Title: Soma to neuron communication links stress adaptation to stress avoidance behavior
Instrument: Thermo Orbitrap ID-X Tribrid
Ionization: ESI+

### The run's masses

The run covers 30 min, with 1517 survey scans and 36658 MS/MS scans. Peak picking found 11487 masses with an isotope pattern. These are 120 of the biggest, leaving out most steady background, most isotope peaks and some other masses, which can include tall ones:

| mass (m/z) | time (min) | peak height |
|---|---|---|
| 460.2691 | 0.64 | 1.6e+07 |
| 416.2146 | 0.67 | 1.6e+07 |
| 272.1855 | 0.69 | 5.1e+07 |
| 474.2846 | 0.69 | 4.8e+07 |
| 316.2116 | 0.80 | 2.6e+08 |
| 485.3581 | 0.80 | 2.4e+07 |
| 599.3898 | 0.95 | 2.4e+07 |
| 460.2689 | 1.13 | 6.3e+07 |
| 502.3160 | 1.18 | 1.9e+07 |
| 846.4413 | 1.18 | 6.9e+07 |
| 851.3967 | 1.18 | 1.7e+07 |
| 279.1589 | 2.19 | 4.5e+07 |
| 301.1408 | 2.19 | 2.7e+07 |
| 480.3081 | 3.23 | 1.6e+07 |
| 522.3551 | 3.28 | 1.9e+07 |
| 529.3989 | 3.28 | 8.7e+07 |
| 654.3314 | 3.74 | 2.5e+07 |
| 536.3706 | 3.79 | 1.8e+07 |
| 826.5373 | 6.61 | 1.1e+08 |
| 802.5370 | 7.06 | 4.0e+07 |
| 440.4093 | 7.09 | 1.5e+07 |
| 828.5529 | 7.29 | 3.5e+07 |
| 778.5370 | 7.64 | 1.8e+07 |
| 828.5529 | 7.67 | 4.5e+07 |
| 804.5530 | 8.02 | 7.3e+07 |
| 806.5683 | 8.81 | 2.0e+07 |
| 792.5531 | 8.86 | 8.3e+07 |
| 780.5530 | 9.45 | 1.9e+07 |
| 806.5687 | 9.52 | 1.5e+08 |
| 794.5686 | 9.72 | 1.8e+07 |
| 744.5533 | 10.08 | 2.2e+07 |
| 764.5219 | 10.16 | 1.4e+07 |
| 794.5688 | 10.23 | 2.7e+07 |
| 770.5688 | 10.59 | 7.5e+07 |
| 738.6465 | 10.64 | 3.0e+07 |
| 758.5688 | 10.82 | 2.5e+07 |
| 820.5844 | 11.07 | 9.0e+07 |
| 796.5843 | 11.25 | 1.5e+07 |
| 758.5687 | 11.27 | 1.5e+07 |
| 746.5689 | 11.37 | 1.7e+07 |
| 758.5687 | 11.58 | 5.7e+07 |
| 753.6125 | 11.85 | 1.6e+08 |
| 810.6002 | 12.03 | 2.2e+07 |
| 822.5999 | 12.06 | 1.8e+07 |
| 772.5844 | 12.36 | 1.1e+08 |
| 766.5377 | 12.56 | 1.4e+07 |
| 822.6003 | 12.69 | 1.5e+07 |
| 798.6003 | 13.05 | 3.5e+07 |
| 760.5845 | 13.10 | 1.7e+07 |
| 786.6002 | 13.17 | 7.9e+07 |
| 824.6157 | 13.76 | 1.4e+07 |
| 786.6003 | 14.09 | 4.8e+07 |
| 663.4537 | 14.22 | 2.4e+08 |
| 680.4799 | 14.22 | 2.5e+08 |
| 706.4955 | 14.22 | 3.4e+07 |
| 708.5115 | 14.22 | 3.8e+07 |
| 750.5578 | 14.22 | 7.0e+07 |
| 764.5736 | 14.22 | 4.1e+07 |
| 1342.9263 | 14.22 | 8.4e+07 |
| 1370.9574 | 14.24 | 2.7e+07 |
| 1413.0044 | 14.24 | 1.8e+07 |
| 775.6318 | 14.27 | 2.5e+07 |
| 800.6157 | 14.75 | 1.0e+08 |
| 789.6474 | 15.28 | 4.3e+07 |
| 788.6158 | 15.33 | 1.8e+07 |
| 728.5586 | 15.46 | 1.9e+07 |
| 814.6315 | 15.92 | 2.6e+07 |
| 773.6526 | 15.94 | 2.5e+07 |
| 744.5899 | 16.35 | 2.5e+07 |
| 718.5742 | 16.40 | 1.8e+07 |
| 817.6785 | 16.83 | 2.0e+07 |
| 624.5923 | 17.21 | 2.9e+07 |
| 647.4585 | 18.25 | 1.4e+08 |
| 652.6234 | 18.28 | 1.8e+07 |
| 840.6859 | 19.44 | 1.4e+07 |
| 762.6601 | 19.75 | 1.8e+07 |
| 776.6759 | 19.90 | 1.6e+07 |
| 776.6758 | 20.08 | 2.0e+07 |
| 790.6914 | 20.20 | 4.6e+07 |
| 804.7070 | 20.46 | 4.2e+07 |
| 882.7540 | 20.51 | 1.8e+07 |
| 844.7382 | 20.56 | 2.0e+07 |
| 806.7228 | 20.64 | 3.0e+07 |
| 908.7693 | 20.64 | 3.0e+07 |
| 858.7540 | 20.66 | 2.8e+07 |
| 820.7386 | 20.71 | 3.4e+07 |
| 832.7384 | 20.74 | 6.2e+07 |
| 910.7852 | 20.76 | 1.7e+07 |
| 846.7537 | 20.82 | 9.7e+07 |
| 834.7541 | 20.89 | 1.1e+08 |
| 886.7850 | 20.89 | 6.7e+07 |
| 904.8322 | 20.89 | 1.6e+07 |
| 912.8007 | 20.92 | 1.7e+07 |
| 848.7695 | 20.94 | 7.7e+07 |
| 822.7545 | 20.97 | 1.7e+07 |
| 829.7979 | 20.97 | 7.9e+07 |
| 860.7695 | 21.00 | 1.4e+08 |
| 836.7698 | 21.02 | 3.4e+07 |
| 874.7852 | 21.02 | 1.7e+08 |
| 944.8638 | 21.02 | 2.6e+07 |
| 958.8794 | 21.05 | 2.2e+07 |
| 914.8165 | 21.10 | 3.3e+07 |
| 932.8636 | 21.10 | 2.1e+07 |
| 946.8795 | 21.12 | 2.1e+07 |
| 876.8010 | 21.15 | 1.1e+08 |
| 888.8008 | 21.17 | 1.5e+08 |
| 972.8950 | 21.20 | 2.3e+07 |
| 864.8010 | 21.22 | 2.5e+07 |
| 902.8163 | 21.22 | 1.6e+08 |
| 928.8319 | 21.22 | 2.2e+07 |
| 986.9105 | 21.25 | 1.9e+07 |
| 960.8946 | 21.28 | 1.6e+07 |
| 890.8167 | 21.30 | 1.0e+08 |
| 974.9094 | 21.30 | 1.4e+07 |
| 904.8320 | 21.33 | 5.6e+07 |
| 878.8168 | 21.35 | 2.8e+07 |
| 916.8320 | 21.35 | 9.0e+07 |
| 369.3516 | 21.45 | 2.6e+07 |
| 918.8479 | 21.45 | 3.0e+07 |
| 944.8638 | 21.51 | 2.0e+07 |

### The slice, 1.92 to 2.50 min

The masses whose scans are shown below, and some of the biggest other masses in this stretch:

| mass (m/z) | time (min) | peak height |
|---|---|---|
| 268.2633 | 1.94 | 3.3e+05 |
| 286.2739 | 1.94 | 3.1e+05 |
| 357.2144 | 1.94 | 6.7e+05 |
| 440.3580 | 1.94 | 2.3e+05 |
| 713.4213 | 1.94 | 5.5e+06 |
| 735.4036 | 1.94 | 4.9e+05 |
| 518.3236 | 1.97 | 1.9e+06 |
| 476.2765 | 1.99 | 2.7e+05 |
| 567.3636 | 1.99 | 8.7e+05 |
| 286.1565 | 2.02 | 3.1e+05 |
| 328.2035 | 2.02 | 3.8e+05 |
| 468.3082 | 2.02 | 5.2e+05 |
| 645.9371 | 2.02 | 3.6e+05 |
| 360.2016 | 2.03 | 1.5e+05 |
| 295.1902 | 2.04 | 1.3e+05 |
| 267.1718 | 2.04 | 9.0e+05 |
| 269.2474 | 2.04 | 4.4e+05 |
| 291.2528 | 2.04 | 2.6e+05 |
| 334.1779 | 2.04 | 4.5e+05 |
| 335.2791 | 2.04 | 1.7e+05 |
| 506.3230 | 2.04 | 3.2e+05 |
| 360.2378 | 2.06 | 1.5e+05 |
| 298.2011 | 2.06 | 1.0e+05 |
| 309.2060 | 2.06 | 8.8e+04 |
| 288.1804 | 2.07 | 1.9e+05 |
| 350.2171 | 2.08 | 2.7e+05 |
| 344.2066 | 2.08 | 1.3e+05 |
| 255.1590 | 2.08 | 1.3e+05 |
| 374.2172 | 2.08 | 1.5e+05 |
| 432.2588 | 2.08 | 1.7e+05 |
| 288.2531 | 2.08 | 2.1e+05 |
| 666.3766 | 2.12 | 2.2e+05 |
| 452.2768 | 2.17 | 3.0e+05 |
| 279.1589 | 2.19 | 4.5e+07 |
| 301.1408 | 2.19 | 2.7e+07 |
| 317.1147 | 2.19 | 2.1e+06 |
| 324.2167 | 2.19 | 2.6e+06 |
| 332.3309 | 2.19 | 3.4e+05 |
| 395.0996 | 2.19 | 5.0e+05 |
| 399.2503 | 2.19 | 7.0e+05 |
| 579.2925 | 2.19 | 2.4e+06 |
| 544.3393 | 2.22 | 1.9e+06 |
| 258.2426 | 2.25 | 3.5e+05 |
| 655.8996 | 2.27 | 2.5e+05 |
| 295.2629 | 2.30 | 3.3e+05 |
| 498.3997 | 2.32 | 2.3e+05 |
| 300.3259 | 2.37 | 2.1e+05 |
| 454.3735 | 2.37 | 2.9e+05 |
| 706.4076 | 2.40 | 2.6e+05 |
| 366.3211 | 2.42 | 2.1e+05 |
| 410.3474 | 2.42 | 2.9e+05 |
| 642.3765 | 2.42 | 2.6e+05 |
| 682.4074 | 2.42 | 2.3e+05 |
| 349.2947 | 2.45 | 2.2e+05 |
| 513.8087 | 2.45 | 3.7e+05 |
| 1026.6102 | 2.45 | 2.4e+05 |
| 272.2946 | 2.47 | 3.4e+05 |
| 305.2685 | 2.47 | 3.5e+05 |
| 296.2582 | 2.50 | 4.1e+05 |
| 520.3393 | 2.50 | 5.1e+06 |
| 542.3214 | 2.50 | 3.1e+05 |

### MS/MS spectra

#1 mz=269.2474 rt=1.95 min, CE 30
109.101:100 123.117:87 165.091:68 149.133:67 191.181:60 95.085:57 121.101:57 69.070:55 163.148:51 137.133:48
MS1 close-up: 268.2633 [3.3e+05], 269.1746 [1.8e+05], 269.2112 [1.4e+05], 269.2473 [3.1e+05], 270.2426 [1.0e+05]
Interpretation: The ion is C17H33O2+. Confidence 0.90.
Candidates for C17H32O2 [M+H]+, with the chance of each:
  CCC1(O)CCC2C(C)(C)CCCC2(C)C1CCO: 39%
  CC1(C)CCCC2(C)C1CCCC(C)(O)C2CCO: 14%
  CC(CO)C1C(C)(O)CCC2C(C)(C)CCCC21C: 5%
  CC(O)CC1C(C)(O)CCC2C(C)(C)CCCC21C: 4%
  something else: 38%
Peaks:
  137.133: C10H17+
  123.117: C9H15+
  121.101: C9H13+
  109.101: C8H13+
  95.085: C7H11+
  69.070: C5H9+

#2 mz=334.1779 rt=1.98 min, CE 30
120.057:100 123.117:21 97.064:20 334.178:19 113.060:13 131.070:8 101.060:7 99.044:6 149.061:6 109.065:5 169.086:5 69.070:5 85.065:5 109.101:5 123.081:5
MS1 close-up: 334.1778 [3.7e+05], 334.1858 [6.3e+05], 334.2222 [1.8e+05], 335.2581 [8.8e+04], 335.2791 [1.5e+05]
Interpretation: Tentative formulas, best first: C15H29NO5P+, score 0.59; C16H29ClNO4+, score 0.36. If right, neutral C15H28NO5P, [M+H]+. If C15H29NO5P+: assigned ions: 123.117 C9H15+, 123.081 C8H11O+, 113.060 C6H9O2+, 109.101 C8H13+, 109.065 C7H9O+, 101.060 C5H9O2+, 99.044 C5H7O2+, 97.064 C6H9O+, 85.065 C5H9O+, 69.070 C5H9+. The spectrum may be mixed.

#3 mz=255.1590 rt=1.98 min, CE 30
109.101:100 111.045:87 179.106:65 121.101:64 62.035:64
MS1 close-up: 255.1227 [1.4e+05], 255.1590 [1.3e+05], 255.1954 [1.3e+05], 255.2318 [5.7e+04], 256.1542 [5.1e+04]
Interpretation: Tentative composition C14H23O4+. Confidence 0.85. The spectrum may be mixed.
Candidates for C14H22O4 [M+H]+, with the chance of each:
  [(2S)-5-oxo-2H-pyran-2-yl]methyl octanoate, CCCCCCCC(=O)OCC1C=CC(=O)CO1: 6%
  CC(=O)OC(C)CCCCCC1CC=CC(=O)O1 (in silico): 4%
  2-cyclohexyl-1,4-dioxecane-5,10-dione, O=C1CCCCC(=O)OC(C2CCCCC2)CO1: 3%
  something else: 87%
Peaks:
  179.106: C11H15O2+ (C3H8O2 lost)
  121.101: C9H13+
  111.045: C6H7O2+
  109.101: C8H13+

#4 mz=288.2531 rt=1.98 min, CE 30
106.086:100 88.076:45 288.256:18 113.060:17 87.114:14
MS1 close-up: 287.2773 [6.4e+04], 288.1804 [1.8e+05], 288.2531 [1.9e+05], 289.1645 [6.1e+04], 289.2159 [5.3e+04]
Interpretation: [M+H]+ of C16H33NO3; a weak lead is Lauryl diethanolamide, CCCCCCCCCCCC(=O)N(CCO)CCO or something close to it. Confidence 0.64. The spectrum may be mixed.
Candidates for C16H33NO3 [M+H]+, with the chance of each:
  Lauryl diethanolamide, CCCCCCCCCCCC(=O)N(CCO)CCO: 32%
  something else: 68%
Peaks:
  288.256: C16H34NO3+ (precursor)
  113.060: C6H9O2+
  106.086: C4H12NO2+
  88.076: C4H10NO+

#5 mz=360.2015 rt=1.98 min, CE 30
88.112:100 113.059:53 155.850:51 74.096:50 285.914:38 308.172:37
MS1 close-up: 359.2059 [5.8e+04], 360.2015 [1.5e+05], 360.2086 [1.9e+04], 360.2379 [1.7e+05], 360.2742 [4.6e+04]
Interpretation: The ion is C17H30NO7+. Another ion of the same compound would help confirm this. Confidence 0.94.
Peaks:
  113.059: C6H9O2+
  88.112: C5H14N+
  74.096: C4H12N+

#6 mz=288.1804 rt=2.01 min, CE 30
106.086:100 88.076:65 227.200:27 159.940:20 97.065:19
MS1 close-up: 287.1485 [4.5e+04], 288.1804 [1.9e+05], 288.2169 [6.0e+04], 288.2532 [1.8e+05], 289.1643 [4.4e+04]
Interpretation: Tentative composition C14H26NO5+. This scan alone may not settle the call. Confidence 0.87. The spectrum may be mixed.
Peaks:
  106.086: C4H12NO2+
  97.065: C6H9O+
  88.076: C4H10NO+

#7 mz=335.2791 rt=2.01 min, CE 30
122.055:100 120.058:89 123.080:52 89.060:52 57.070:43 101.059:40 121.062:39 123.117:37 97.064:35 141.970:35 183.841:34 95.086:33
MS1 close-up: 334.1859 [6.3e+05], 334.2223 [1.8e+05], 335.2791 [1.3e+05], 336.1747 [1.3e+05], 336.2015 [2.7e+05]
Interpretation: Tentative composition C18H39O5+. This scan alone may not settle the call. The spectrum may be mixed.

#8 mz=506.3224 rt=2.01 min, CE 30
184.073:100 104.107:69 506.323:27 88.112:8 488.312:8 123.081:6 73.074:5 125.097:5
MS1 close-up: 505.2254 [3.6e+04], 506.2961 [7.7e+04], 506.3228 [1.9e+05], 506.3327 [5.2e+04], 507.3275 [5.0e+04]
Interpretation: [M+H]+ of LPC 17:2, C25H48NO7P (rule-based lipid annotation).
Peaks:
  506.323: C25H49NO7P+ (precursor)
  488.312: C25H47NO6P+ (H2O lost)
  184.073: C5H15NO4P+
  123.081: C8H11O+
  104.107: C5H14NO+
  88.112: C5H14N+

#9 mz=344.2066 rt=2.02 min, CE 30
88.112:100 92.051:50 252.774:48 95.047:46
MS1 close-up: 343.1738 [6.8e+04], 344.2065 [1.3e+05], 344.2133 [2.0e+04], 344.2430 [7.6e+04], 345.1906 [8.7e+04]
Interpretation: Tentative composition C17H30NO6+. Another ion of the same compound would help confirm this. Some main peaks are unassigned, so the spectrum may be mixed. The spectrum may be mixed.

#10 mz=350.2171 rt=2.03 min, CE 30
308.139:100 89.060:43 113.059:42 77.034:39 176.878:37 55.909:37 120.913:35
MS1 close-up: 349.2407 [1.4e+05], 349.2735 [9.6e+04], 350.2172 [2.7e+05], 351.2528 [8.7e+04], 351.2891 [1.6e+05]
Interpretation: The ion is C16H32NO7+. This scan alone may not settle the call. Some main peaks are unassigned, so the spectrum may be mixed.

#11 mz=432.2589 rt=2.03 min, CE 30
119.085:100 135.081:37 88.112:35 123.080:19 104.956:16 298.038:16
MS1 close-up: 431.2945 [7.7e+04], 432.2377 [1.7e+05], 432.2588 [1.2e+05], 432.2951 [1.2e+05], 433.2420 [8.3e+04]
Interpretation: By mass alone: 123.080 C8H11O+, 119.085 C9H11+, 88.112 C5H14N+. The spectrum may be mixed.

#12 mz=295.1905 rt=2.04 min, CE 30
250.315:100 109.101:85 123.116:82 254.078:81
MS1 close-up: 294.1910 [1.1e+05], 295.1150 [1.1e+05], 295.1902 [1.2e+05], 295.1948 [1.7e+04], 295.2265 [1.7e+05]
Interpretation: Tentative composition C17H27O4+. The spectrum may be mixed.

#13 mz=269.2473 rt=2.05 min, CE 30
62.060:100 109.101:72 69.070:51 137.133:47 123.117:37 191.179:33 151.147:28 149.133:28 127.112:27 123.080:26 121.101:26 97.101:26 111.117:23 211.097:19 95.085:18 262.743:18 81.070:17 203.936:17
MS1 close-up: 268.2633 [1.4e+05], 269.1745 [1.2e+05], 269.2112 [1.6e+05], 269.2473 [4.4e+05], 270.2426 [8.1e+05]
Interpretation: C17H33O2+; most likely C17H32O2 as [M+H]+. No structure assigned. Confidence 0.71.
Peaks:
  191.179: C14H23+
  151.147: C11H19+
  137.133: C10H17+
  127.112: C8H15O+
  123.117: C9H15+
  123.080: C8H11O+
  121.101: C9H13+
  111.117: C8H15+
  109.101: C8H13+
  97.101: C7H13+
  95.085: C7H11+
  81.070: C6H9+
  69.070: C5H9+

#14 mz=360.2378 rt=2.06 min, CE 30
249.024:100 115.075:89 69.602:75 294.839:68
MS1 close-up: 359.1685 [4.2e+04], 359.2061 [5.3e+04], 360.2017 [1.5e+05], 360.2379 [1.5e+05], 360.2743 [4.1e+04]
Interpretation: Tentative composition C18H34NO6+. This scan alone may not settle the call. Some main peaks are unassigned, so the spectrum may be mixed. The spectrum may be mixed.

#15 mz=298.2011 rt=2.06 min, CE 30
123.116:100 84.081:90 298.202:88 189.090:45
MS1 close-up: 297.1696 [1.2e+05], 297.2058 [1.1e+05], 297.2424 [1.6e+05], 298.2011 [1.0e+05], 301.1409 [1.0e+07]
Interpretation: The ion is C16H28NO4+. Confidence 0.98.
Peaks:
  298.202: C16H28NO4+ (precursor)
  123.116: C9H15+
  84.081: C5H10N+

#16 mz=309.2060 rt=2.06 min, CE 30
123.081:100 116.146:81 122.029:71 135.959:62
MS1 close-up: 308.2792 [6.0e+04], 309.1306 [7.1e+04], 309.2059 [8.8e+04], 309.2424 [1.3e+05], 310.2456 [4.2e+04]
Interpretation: Tentative composition C18H29O4+. The spectrum may be mixed.

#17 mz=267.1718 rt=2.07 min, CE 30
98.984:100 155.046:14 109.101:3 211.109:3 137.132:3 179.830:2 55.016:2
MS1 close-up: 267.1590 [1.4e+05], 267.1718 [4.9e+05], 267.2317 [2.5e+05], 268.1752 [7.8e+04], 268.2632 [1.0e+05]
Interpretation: C12H27O4P, seen as [M+H]+; assigned to Tributyl phosphate, CCCCOP(=O)(OCCCC)OCCCC. Confidence 0.91.
Candidates for C12H27O4P [M+H]+, with the chance of each:
  Tributyl phosphate, CCCCOP(=O)(OCCCC)OCCCC: 91%
  something else: 9%
Peaks:
  155.046: C4H12O4P+
  98.984: H4O4P+

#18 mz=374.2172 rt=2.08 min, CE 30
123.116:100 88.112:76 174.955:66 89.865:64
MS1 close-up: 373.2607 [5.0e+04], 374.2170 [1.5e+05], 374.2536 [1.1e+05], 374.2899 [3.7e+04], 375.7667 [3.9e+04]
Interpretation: Tentative composition C18H32NO7+. Another ion of the same compound would help confirm this. Confidence 0.73. The spectrum may be mixed.
Peaks:
  123.116: C9H15+
  88.112: C5H14N+

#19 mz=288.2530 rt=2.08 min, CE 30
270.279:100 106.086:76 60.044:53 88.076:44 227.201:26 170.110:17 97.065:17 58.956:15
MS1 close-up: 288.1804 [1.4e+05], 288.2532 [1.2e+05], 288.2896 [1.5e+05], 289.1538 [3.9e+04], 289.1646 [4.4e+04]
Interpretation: The ion is C16H34NO3+. Confidence 0.99. The spectrum may be mixed.
Peaks:
  227.201: C14H27O2+ (C2H7NO lost)
  106.086: C4H12NO2+
  97.065: C6H9O+
  88.076: C4H10NO+
  60.044: C2H6NO+

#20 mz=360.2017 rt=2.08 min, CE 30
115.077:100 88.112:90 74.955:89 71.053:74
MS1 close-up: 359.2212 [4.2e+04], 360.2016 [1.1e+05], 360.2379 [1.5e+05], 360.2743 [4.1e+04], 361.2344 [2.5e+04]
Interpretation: Tentative composition C17H30NO7+. This scan alone may not settle the call. The spectrum may be mixed.

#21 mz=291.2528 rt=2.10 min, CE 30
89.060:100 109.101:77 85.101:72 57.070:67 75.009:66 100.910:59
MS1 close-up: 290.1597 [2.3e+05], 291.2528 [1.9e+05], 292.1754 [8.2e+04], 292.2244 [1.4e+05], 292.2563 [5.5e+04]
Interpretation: C16H35O4+; most likely C16H34O4 as [M+H]+. No structure assigned. Confidence 0.91.
Candidates for C16H34O4 [M+H]+, with the chance of each:
  2-[2-(2-decoxyethoxy)ethoxy]ethanol, CCCCCCCCCCOCCOCCOCCO: 39%
  something else: 61%
Peaks:
  109.101: C8H13+
  85.101: C6H13+
  57.070: C4H9+

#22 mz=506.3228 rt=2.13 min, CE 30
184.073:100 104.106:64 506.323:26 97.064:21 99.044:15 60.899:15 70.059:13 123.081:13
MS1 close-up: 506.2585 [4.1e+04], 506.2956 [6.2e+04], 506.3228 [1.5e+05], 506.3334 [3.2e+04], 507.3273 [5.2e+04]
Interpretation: LPC 17:2, C25H48NO7P, [M+H]+; lysophosphatidylcholine by its class-specific fragments. The chain is known only by its carbons and double bonds.
Peaks:
  506.323: C25H49NO7P+ (precursor)
  184.073: C5H15NO4P+
  123.081: C8H11O+
  104.106: C5H14NO+
  99.044: C5H7O2+
  97.064: C6H9O+

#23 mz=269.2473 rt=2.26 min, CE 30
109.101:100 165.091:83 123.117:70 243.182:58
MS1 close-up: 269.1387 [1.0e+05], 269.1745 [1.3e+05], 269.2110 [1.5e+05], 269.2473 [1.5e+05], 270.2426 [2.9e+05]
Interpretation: The ion is C17H33O2+. Confidence 0.92.
Candidates for C17H32O2 [M+H]+, with the chance of each:
  2,4-Heptadecanedione, CCCCCCCCCCCCCC(=O)CC(C)=O: 9%
  4-[3-(4-hydroxycyclohexyl)pentan-3-yl]cyclohexan-1-ol, CCC(CC)(C1CCC(O)CC1)C1CCC(O)CC1: 5%
  CC1(O)CCC(C(C)(C)C2CCC(C)(O)CC2)CC1: 4%
  something else: 82%
Peaks:
  123.117: C9H15+
  109.101: C8H13+

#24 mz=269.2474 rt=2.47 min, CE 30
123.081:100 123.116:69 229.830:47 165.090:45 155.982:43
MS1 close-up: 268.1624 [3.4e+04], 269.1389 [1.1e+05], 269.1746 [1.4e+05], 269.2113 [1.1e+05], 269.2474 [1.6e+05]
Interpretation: Tentative composition C17H33O2+. Confidence 0.84. The spectrum may be mixed.
Peaks:
  123.116: C9H15+
  123.081: C8H11O+

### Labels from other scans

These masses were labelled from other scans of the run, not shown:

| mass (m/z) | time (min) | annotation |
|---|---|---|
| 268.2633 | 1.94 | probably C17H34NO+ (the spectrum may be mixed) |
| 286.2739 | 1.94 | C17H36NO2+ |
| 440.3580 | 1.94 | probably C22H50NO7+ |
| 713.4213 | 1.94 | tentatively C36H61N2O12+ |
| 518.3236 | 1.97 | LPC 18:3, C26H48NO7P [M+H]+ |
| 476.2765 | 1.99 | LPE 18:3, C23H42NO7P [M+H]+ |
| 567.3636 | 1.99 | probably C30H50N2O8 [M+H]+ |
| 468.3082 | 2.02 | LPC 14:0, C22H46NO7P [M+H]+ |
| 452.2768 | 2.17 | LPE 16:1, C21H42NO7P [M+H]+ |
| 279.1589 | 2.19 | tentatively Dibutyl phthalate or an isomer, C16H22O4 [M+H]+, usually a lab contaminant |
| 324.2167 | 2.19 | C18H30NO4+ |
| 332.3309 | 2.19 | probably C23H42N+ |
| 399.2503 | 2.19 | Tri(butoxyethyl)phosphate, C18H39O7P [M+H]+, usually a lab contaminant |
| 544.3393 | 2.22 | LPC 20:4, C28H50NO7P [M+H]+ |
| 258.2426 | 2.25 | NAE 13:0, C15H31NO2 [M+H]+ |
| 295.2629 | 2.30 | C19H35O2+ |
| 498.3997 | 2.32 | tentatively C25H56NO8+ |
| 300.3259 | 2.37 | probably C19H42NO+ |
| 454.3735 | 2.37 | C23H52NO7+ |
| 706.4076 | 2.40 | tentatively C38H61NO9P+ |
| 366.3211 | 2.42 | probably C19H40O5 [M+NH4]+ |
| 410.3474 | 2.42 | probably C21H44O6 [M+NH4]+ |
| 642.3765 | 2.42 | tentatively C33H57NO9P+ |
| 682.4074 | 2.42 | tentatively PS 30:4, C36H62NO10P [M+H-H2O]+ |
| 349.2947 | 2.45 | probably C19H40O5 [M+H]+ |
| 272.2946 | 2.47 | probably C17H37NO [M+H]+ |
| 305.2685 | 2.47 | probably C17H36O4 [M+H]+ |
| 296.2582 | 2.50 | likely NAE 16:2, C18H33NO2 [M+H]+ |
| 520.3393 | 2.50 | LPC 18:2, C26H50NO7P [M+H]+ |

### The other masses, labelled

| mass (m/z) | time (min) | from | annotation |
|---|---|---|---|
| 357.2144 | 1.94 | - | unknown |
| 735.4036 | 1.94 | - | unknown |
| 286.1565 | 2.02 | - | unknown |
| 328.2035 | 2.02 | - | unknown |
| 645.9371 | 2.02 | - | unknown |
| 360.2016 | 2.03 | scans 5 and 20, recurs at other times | probably C17H30NO7+ (perhaps background, or a peak's tail) |
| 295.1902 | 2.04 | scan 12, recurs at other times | tentatively C17H27O4+ (the spectrum may be mixed) (perhaps background, or a peak's tail) |
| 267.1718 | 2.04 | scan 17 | Tributyl phosphate, C12H27O4P [M+H]+, usually a lab contaminant |
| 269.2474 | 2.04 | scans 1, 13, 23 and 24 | probably C17H32O2 [M+H]+ |
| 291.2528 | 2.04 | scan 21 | probably C16H34O4 [M+H]+ |
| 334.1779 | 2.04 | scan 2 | unknown |
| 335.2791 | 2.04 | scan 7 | tentatively C18H39O5+ (the spectrum may be mixed) |
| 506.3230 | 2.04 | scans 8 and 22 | LPC 17:2, C25H48NO7P [M+H]+ |
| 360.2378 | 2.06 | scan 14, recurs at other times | tentatively C18H34NO6+ (the spectrum may be mixed) (perhaps background, or a peak's tail) |
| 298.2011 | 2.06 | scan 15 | C16H28NO4+ |
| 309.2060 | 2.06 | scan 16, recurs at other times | tentatively C18H29O4+ (the spectrum may be mixed) (perhaps background, or a peak's tail) |
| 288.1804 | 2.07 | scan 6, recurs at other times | tentatively C14H26NO5+ (the spectrum may be mixed) (perhaps background, or a peak's tail) |
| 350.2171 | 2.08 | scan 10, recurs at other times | probably C16H32NO7+ (the spectrum may be mixed) (perhaps background, or a peak's tail) |
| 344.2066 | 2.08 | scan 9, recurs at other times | tentatively C17H30NO6+ (the spectrum may be mixed) (perhaps background, or a peak's tail) |
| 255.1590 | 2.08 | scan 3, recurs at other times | tentatively C14H23O4+ (the spectrum may be mixed) (perhaps background, or a peak's tail) |
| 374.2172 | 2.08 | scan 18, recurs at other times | tentatively C18H32NO7+ (the spectrum may be mixed) (perhaps background, or a peak's tail) |
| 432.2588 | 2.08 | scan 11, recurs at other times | unknown (perhaps background, or a peak's tail) |
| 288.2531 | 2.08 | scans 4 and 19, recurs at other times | tentatively Lauryl diethanolamide or an isomer, C16H33NO3 [M+H]+ (the spectrum may be mixed), usually a lab contaminant (perhaps background, or a peak's tail) |
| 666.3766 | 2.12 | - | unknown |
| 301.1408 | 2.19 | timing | probably [M+Na]+ of the molecule that gives 279.1589 (tentatively Dibutyl phthalate or an isomer), usually a lab contaminant |
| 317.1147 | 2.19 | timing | probably [M+K]+ of the molecule that gives 279.1589 (tentatively Dibutyl phthalate or an isomer), usually a lab contaminant |
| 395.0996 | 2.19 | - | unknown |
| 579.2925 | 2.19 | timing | probably [2M+Na]+ of the molecule that gives 279.1589 (tentatively Dibutyl phthalate or an isomer), usually a lab contaminant |
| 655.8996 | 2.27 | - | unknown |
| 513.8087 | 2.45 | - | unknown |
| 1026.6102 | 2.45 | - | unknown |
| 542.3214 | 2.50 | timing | probably [M+Na]+ of the molecule that gives 520.3393 (LPC 18:2) |

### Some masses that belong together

- At 2.19 min, 4 masses probably come from one molecule, tentatively Dibutyl phthalate or an isomer (C16H22O4), usually a lab contaminant: 279.1589 [M+H]+, 301.1408 [M+Na]+, 317.1147 [M+K]+ and 579.2925 [2M+Na]+.
- At 2.50 min, 2 masses probably come from one molecule, LPC 18:2 (C26H50NO7P): 520.3393 [M+H]+ and 542.3214 [M+Na]+.